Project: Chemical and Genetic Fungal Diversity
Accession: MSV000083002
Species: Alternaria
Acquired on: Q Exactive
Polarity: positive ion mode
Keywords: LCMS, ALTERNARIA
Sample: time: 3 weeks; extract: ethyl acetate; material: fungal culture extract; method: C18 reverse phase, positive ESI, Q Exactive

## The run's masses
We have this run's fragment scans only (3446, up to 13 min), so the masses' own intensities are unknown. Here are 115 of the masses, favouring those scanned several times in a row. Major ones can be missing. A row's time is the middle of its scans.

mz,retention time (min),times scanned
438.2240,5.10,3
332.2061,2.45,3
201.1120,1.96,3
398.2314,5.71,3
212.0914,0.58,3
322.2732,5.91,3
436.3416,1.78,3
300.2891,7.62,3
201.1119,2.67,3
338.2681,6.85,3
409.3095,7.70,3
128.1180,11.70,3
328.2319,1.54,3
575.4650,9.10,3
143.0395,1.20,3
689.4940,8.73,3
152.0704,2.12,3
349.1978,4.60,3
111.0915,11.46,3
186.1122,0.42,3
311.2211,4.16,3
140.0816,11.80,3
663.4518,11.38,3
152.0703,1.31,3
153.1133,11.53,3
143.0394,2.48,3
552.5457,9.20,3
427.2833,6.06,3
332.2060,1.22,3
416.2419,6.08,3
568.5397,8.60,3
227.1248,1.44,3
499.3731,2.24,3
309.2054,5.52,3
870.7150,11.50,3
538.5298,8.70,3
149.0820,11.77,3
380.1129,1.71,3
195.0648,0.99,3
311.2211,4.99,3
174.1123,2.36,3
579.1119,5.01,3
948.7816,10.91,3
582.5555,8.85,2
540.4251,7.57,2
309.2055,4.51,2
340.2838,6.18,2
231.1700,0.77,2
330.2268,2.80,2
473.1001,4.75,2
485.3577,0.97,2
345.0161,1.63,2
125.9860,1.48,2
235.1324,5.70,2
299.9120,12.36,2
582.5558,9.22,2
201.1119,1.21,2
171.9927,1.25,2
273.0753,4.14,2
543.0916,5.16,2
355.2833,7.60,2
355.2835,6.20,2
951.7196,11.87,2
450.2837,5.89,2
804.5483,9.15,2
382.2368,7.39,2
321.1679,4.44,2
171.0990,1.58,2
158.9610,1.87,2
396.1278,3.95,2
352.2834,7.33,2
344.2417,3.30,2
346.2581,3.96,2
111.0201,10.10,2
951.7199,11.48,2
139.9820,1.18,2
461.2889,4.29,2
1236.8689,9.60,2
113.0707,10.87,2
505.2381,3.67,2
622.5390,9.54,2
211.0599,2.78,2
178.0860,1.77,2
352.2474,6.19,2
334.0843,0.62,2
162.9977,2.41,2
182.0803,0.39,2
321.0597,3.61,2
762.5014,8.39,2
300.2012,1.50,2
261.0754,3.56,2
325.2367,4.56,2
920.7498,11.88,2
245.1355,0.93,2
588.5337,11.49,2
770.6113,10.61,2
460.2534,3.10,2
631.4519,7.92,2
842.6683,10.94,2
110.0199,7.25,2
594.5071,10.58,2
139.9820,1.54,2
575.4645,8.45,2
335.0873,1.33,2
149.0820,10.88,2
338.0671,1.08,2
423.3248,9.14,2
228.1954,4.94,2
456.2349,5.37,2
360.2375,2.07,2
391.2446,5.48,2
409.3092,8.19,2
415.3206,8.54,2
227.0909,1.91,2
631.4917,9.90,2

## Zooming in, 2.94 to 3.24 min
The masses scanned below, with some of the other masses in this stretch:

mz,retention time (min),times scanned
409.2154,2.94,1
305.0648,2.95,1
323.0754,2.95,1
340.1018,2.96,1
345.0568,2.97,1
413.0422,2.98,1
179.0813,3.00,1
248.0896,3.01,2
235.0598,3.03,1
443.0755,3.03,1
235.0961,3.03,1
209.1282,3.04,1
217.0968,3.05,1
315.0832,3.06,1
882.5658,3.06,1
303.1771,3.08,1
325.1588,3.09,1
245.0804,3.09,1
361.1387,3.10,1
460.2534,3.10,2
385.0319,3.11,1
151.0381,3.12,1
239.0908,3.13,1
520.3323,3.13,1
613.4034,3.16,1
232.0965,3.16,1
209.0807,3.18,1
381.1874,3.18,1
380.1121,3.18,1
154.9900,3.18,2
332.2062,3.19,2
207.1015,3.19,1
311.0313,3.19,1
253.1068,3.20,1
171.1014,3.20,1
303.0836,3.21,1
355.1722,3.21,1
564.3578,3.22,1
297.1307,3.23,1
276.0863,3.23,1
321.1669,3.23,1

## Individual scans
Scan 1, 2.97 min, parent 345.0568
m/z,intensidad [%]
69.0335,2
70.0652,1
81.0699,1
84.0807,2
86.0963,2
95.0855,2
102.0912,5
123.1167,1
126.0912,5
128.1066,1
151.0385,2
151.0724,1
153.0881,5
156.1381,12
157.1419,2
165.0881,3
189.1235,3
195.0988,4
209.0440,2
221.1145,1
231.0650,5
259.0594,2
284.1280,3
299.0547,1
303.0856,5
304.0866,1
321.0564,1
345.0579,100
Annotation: Fragments with one fitting formula: 128.1066 C7H14NO+, 126.0912 C7H12NO+, 123.1167 C9H15+, 102.0912 C5H12NO+, 95.0855 C7H11+, 86.0963 C5H12N+, 84.0807 C5H10N+, 81.0699 C6H9+, 70.0652 C4H8N+, 69.0335 C4H5O+. Possible markers: 86.0963 (leucine or isoleucine immonium). No formula scored well. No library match.

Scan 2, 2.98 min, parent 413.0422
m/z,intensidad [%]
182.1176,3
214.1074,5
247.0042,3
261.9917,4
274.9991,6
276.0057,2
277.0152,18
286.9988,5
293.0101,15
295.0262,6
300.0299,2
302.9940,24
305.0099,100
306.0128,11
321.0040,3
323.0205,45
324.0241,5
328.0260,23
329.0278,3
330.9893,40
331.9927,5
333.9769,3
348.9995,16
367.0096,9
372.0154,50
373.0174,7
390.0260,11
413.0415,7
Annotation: Reads as iron adduct ion (FeC18H17N2O6+). (p = 0.66)

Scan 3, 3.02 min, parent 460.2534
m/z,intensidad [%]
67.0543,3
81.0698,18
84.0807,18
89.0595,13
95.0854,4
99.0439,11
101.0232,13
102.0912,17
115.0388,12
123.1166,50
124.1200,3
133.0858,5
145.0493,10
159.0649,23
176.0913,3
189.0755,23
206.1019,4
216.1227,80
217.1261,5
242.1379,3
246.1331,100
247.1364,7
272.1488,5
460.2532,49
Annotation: C22H38NO9+; most likely C22H37NO9 as [M+H]+. No structure assigned. (p = 0.86).
Candidates for C22H37NO9 [M+H]+, with the chance of each: 0.20 COC(=O)CCC(=O)OC1CC(C)(C)N(CCOC(=O)CCC(=O)OCCO)C(C)(C)C1 (in silico); 0.80 other
Peak formulas, by exact mass: 81.0698: C6H9+; 84.0807: C5H10N+; 89.0595: C4H9O2+; 99.0439: C5H7O2+; 101.0232: C4H5O3+; 102.0912: C5H12NO+; 115.0388: C5H7O3+; 123.1166: C9H15+; 133.0858: C6H13O3+; 145.0493: C6H9O4+; 159.0649: C7H11O4+; 189.0755: C8H13O5+; 216.1227: C10H18NO4+; 246.1331: C11H20NO5+; 272.1488: C13H22NO5+; 460.2532: C22H38NO9+ precursor

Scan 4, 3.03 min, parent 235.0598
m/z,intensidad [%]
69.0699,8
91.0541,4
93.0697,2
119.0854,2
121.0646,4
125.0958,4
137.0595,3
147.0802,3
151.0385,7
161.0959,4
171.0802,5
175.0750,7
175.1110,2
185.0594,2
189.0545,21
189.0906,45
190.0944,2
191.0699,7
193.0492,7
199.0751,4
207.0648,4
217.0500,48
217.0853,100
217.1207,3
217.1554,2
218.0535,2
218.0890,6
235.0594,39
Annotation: C12H11O5+; most likely C12H10O5 as [M+H]+. No structure assigned.

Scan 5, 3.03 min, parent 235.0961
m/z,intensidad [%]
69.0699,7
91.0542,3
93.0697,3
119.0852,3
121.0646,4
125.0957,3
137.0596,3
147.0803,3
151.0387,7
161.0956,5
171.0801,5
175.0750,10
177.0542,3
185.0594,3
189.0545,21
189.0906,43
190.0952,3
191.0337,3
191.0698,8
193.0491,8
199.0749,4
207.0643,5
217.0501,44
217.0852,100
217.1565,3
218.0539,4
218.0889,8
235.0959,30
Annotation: C13H15O4+; most likely C13H14O4 as [M+H]+. No structure assigned. (p = 0.80).
Peak formulas, by exact mass: 69.0699: C5H9+; 151.0387: C8H7O3+ (loss of C5H8O); 161.0956: C11H13O+ (loss of C2H2O3); 171.0801: C12H11O+ (loss of CH2O2 + H2O); 175.0750: C11H11O2+ (loss of C2H4O2); 189.0545: C11H9O3+ (loss of C2H6O); 189.0906: C12H13O2+ (loss of CH2O2); 191.0698: C11H11O3+ (loss of C2H4O); 193.0491: C10H9O4+ (loss of C3H6); 207.0643: C11H11O4+ (loss of C2H4); 217.0852: C13H13O3+ (loss of H2O); 235.0959: C13H15O4+ precursor

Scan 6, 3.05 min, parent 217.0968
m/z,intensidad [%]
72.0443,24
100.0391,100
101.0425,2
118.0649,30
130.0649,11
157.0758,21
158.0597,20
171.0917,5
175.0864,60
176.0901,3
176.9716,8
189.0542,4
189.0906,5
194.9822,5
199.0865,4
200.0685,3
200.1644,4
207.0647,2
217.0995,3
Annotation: [M+H]+ of C12H12N2O2, probably N-Acetyl-beta-oxotryptamine, CC(=O)NCC(=O)c1c[nH]c2ccccc12. (p = 0.70). Likely class: Indoles and derivatives.
Candidates for C12H12N2O2 [M+H]+, with the chance of each: 0.70 N-Acetyl-beta-oxotryptamine, CC(=O)NCC(=O)c1c[nH]c2ccccc12; 0.04 N-[(1S)-1-(1H-indol-3-yl)-2-oxoethyl]acetamide, CC(=O)NC(C=O)c1c[nH]c2ccccc12; 0.26 other
Peak formulas, by exact mass: 72.0443: C3H6NO+; 100.0391: C4H6NO2+ (piece *C(=O)CNC(C)=O); 118.0649: C8H8N+ (piece *c1c[nH]c2ccccc12); 130.0649: C9H8N+ indolylmethyl (quinolinium); 157.0758: C10H9N2+ (loss of C2H4O2); 158.0597: C10H8NO+ (piece *CC(=O)c1c[nH]c2ccccc12); 171.0917: C11H11N2+ (loss of CH2O2); 175.0864: C10H11N2O+ (loss of C2H2O)

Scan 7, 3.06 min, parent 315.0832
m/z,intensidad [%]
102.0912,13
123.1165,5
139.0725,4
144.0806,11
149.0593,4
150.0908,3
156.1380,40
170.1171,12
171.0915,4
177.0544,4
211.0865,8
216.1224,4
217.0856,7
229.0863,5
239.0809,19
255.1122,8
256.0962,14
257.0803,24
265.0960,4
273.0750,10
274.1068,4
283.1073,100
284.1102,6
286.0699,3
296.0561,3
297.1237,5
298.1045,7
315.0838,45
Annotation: Best ion formula, uncertain: C15H16NaO6+. Another ion of the same compound would help confirm this. Much of the strong signal is not assigned to this ion.

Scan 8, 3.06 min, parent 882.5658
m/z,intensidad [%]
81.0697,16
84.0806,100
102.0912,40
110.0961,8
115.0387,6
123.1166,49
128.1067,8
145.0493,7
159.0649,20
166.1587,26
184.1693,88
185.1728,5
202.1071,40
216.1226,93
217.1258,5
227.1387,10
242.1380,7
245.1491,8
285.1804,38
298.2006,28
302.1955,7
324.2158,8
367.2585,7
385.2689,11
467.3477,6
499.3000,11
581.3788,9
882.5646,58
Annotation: Fragments with one fitting formula: 166.1587 C11H20N+, 159.0649 C7H11O4+, 145.0493 C6H9O4+, 128.1067 C7H14NO+, 123.1166 C9H15+, 115.0387 C5H7O3+, 110.0961 C7H12N+, 102.0912 C5H12NO+, 84.0806 C5H10N+, 81.0697 C6H9+. Possible markers: 84.0806 (lysine or pipecolate immonium). No formula scored well. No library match.

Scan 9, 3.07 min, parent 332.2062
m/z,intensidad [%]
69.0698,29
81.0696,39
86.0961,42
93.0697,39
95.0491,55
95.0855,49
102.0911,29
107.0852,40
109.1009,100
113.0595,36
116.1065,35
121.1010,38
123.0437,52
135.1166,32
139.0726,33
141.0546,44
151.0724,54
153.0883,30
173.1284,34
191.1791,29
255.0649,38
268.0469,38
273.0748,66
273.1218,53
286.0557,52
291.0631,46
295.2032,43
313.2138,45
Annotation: Best ion formula, uncertain: C16H30NO6+. A better scan would help confirm this. (p = 0.83).
Peak formulas, by exact mass: 69.0698: C5H9+; 81.0696: C6H9+; 93.0697: C7H9+; 95.0491: C6H7O+; 95.0855: C7H11+; 107.0852: C8H11+; 109.1009: C8H13+; 113.0595: C6H9O2+; 123.0437: C7H7O2+; 135.1166: C10H15+; 141.0546: C7H9O3+; 191.1791: C14H23+

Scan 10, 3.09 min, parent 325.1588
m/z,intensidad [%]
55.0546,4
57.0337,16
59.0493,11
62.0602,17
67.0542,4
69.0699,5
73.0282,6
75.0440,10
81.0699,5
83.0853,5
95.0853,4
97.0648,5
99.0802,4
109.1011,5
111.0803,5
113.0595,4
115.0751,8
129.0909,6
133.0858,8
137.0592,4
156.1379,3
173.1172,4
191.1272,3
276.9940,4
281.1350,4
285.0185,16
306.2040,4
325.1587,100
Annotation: Tentatively COCN(COC)c1nc(N)nc(N(COC)COC)n1 (C11H22N6O4, [M+Na]+). Another ion of the same compound would help confirm this. (p = 0.60).
Peak formulas, by exact mass: 55.0546: C4H7+; 57.0337: C3H5O+; 59.0493: C3H7O+; 62.0602: C2H8NO+; 67.0542: C5H7+; 69.0699: C5H9+; 73.0282: C3H5O2+; 75.0440: C3H7O2+; 81.0699: C6H9+; 83.0853: C6H11+; 95.0853: C7H11+; 97.0648: C6H9O+; 99.0802: C6H11O+; 111.0803: C7H11O+; 113.0595: C6H9O2+; 115.0751: C6H11O2+; 129.0909: C7H13O2+; 133.0858: C6H13O3+; 325.1587: C11H22N6NaO4+ precursor

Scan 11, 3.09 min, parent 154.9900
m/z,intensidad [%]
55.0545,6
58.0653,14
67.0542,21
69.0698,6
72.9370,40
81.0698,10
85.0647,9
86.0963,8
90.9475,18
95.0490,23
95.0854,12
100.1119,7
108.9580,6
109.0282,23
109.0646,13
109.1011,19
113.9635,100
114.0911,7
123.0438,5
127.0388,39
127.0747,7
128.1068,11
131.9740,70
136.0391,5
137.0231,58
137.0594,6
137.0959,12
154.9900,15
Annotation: Reads as iron adduct ion (FeC4H7N2O+). (p = 0.93)

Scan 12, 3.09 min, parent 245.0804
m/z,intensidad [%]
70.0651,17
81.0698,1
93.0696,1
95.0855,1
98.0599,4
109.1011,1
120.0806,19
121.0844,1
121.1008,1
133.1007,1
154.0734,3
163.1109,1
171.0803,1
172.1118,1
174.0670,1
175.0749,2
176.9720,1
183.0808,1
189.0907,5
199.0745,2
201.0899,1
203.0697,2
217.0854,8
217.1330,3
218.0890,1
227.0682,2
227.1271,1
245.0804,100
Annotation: Precursor loses CO to 217.0854, C2H2O to 203.0697, CH2O2 to 199.0745. Fragments with one fitting formula: 98.0599 C5H8NO+, 70.0651 C4H8N+. Possible markers: 70.0651 (proline immonium). No formula scored well. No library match.

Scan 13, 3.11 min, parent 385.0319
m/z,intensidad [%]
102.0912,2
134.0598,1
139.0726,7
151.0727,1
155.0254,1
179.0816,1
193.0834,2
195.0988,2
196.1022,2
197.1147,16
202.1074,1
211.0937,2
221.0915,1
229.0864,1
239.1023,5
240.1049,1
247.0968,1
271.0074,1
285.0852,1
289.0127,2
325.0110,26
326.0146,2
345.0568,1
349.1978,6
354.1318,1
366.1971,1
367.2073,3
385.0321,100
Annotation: C14H16Cl2N2NaO5+; most likely C14H16Cl2N2O5 as [M+Na]+. No structure assigned. Another ion of the same compound would help confirm this. (p = 0.71).
Peak formulas, by exact mass: 102.0912: C5H12NO+; 134.0598: C8H8NO+; 139.0726: C6H12NaO2+; 193.0834: C9H14NaO3+; 239.1023: C11H15N2O4+; 289.0127: C11H11Cl2N2O3+ (loss of C3H5NaO2); 325.0110: C12H12Cl2N2NaO3+ (loss of C2H4O2); 385.0321: C14H16Cl2N2NaO5+ precursor

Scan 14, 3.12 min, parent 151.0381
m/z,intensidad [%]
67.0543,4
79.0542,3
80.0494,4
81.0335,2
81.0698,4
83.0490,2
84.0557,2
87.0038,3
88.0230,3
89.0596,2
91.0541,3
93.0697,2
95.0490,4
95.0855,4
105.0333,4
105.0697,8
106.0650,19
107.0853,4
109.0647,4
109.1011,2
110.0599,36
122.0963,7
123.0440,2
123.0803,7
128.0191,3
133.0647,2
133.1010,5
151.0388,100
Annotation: Best ion formula, uncertain: C8H7O3+. A better scan would help confirm this.

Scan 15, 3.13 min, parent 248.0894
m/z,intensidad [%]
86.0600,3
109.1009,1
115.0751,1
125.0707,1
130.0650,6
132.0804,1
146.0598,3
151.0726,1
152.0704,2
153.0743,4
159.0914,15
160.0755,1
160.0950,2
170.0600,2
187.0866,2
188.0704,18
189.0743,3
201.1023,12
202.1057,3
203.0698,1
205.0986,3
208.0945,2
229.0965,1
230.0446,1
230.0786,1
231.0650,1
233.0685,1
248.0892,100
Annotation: Best ion formula, uncertain: C11H15NNaO4+. A better scan would help confirm this.

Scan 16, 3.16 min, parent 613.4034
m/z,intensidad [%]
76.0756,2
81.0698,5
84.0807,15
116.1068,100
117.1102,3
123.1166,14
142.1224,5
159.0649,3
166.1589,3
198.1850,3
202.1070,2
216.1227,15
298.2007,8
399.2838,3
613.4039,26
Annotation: Best ion formula, uncertain: C32H57N2O9+. (p = 0.78).
Peak formulas, by exact mass: 81.0698: C6H9+; 84.0807: C5H10N+; 116.1068: C6H14NO+; 123.1166: C9H15+; 142.1224: C8H16NO+; 216.1227: C10H18NO4+; 298.2007: C16H28NO4+; 613.4039: C32H57N2O9+ precursor

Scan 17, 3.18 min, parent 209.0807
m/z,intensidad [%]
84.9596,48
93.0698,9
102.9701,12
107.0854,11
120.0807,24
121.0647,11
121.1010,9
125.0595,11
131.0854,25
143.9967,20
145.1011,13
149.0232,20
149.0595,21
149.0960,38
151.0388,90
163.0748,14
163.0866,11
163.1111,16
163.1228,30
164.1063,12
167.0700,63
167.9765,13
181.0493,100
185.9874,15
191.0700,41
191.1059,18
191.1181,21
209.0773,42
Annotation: Precursor loses H2O to 191.0700, C2H4 to 181.0493, C2H2O to 167.0700, C2H4O2 to 149.0595. Tentative formulas, best first: C11H13O4+ 0.94. Under C11H13O4+: assigned ions: 191.0700 C11H11O3+, 181.0493 C9H9O4+, 167.0700 C9H11O3+, 163.0748 C10H11O2+, 151.0388 C8H7O3+, 149.0595 C9H9O2+, 149.0232 C8H5O3+, 131.0854 C10H11+, 125.0595 C7H9O2+, 121.0647 C8H9O+, 107.0854 C8H11+, 93.0698 C7H9+. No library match.

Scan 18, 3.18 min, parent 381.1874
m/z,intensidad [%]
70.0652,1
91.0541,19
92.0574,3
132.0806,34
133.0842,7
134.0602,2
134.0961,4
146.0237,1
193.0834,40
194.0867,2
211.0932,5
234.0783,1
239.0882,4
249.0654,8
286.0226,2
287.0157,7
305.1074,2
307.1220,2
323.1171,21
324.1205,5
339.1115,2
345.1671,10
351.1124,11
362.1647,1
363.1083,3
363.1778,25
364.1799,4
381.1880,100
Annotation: Best ion formula, uncertain: C18H30NaO7+. (p = 0.59).
Peak formulas, by exact mass: 91.0541: C7H7+; 193.0834: C9H14NaO3+; 211.0932: C9H16NaO4+; 239.0882: C10H16NaO5+; 363.1778: C18H28NaO6+ (loss of H2O); 381.1880: C18H30NaO7+ precursor

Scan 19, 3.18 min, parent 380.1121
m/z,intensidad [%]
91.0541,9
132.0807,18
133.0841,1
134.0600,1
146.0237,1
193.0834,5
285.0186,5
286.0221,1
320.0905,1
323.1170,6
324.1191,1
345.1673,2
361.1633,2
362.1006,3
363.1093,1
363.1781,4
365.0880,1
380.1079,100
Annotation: Precursor loses H2O to 362.1006. Fragments with one fitting formula: 132.0807 C9H10N+, 91.0541 C7H7+. Possible markers: 91.0541 (benzyl or tropylium). No formula scored well. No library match.

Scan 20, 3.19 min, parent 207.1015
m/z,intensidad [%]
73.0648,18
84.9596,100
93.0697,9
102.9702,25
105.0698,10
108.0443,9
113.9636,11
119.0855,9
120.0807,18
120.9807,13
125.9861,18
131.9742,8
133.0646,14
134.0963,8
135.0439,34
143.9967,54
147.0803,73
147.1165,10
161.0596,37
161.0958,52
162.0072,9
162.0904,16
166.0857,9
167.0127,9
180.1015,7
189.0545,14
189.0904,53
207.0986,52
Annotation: Precursor loses H2O to 189.0904, CH2O2 to 161.0958, C2H6O to 161.0596, C2H4O2 to 147.0803. Fragments with one fitting formula: 147.1165 C11H15+, 134.0963 C9H12N+, 119.0855 C9H11+, 105.0698 C8H9+, 93.0697 C7H9+, 73.0648 C4H9O+. No formula scored well. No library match.

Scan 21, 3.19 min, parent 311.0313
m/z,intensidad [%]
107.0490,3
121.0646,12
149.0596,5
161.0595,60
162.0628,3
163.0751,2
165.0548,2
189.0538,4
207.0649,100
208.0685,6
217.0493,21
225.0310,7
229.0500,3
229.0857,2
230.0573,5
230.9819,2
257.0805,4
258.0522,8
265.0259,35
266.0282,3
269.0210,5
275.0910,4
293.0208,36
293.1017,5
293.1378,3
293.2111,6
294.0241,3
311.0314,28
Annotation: C14H12ClO6+; most likely C14H11ClO6 as [M+H]+. No structure assigned. (p = 0.96).
Peak formulas, by exact mass: 121.0646: C8H9O+; 149.0596: C9H9O2+; 161.0595: C10H9O2+; 207.0649: C11H11O4+; 217.0493: C12H9O4+ (loss of C2H3ClO2); 225.0310: C11H10ClO3+ (loss of C3H2O3); 265.0259: C13H10ClO4+ (loss of CH2O2); 269.0210: C12H10ClO5+ (loss of C2H2O); 293.0208: C14H10ClO5+ (loss of H2O); 311.0314: C14H12ClO6+ precursor

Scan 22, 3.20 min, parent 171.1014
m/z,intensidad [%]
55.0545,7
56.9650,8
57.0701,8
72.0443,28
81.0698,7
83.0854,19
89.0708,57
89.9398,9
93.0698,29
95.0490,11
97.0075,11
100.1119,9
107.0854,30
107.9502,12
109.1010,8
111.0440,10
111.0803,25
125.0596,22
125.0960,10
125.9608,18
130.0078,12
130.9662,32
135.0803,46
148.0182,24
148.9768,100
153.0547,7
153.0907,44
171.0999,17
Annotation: C9H15O3+; most likely C9H14O3 as [M+H]+. No structure assigned.

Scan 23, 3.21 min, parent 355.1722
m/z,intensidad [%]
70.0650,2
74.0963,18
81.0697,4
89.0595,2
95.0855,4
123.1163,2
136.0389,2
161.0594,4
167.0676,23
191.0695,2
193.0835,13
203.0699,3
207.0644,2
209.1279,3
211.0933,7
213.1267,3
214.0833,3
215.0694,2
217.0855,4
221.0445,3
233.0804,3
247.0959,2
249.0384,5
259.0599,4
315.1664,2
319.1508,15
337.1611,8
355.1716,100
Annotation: Best ion formula, uncertain: C16H28NaO7+. This spectrum alone may not be enough to confirm it. (p = 0.54).
Peak formulas, by exact mass: 81.0697: C6H9+; 89.0595: C4H9O2+; 95.0855: C7H11+; 123.1163: C9H15+; 161.0594: C10H9O2+; 167.0676: C7H12NaO3+; 191.0695: C11H11O3+; 193.0835: C9H14NaO3+; 211.0933: C9H16NaO4+; 213.1267: C15H17O+; 214.0833: C10H14O5+•; 217.0855: C13H13O3+; 337.1611: C16H26NaO6+ (loss of H2O); 355.1716: C16H28NaO7+ precursor

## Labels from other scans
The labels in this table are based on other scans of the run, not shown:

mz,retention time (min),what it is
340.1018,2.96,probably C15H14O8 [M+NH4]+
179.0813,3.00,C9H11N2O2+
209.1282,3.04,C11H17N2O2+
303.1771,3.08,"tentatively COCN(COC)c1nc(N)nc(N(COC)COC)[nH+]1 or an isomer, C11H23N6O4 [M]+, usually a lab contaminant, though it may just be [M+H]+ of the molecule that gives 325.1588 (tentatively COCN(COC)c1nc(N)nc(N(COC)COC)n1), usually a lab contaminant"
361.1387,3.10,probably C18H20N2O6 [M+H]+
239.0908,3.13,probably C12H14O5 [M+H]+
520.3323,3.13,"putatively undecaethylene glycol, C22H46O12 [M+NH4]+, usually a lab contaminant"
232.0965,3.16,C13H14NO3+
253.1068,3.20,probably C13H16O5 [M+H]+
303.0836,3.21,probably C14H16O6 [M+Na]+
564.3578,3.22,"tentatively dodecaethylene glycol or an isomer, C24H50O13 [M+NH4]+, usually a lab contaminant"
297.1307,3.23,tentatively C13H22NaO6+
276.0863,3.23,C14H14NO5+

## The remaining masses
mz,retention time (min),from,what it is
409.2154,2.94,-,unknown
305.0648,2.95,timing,probably [M+H-H2O]+ of the molecule that gives 340.1018 (C15H14O8)
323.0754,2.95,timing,probably [M+H]+ of the molecule that gives 340.1018 (C15H14O8)
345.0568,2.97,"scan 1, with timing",probably [M+Na]+ of the molecule that gives 340.1018 (C15H14O8)
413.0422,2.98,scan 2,probably an iron adduct ion
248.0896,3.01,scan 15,tentatively C11H15NNaO4+
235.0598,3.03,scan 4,probably C12H10O5 [M+H]+
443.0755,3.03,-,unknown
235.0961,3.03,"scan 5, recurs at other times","probably C13H14O4 [M+H]+ (perhaps background, or a peak's tail)"
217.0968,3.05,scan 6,"likely N-Acetyl-beta-oxotryptamine, C12H12N2O2 [M+H]+"
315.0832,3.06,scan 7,tentatively C15H16NaO6+ (the spectrum may be mixed)
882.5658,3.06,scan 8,unknown
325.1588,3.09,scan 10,"tentatively COCN(COC)c1nc(N)nc(N(COC)COC)n1, C11H22N6O4 [M+Na]+, usually a lab contaminant"
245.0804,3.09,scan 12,unknown
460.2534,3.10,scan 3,probably C22H37NO9 [M+H]+
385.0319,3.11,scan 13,probably C14H16Cl2N2O5 [M+Na]+
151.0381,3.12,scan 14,tentatively C8H7O3+
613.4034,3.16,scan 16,tentatively C32H57N2O9+
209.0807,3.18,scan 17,unknown
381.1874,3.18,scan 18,tentatively C18H30NaO7+
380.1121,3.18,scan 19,unknown
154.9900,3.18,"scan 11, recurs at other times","probably an iron adduct ion (perhaps background, or a peak's tail)"
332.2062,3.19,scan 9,tentatively C16H30NO6+
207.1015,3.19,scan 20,unknown
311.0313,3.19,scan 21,probably C14H11ClO6 [M+H]+
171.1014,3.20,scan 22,probably C9H14O3 [M+H]+
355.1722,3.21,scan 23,tentatively C16H28NaO7+
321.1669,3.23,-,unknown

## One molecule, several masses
- At 2.96 min, 4 masses probably come from one molecule, C15H14O8: 340.1018 [M+NH4]+, 323.0754 [M+H]+, 345.0568 [M+Na]+ and 305.0648 [M+H-H2O]+.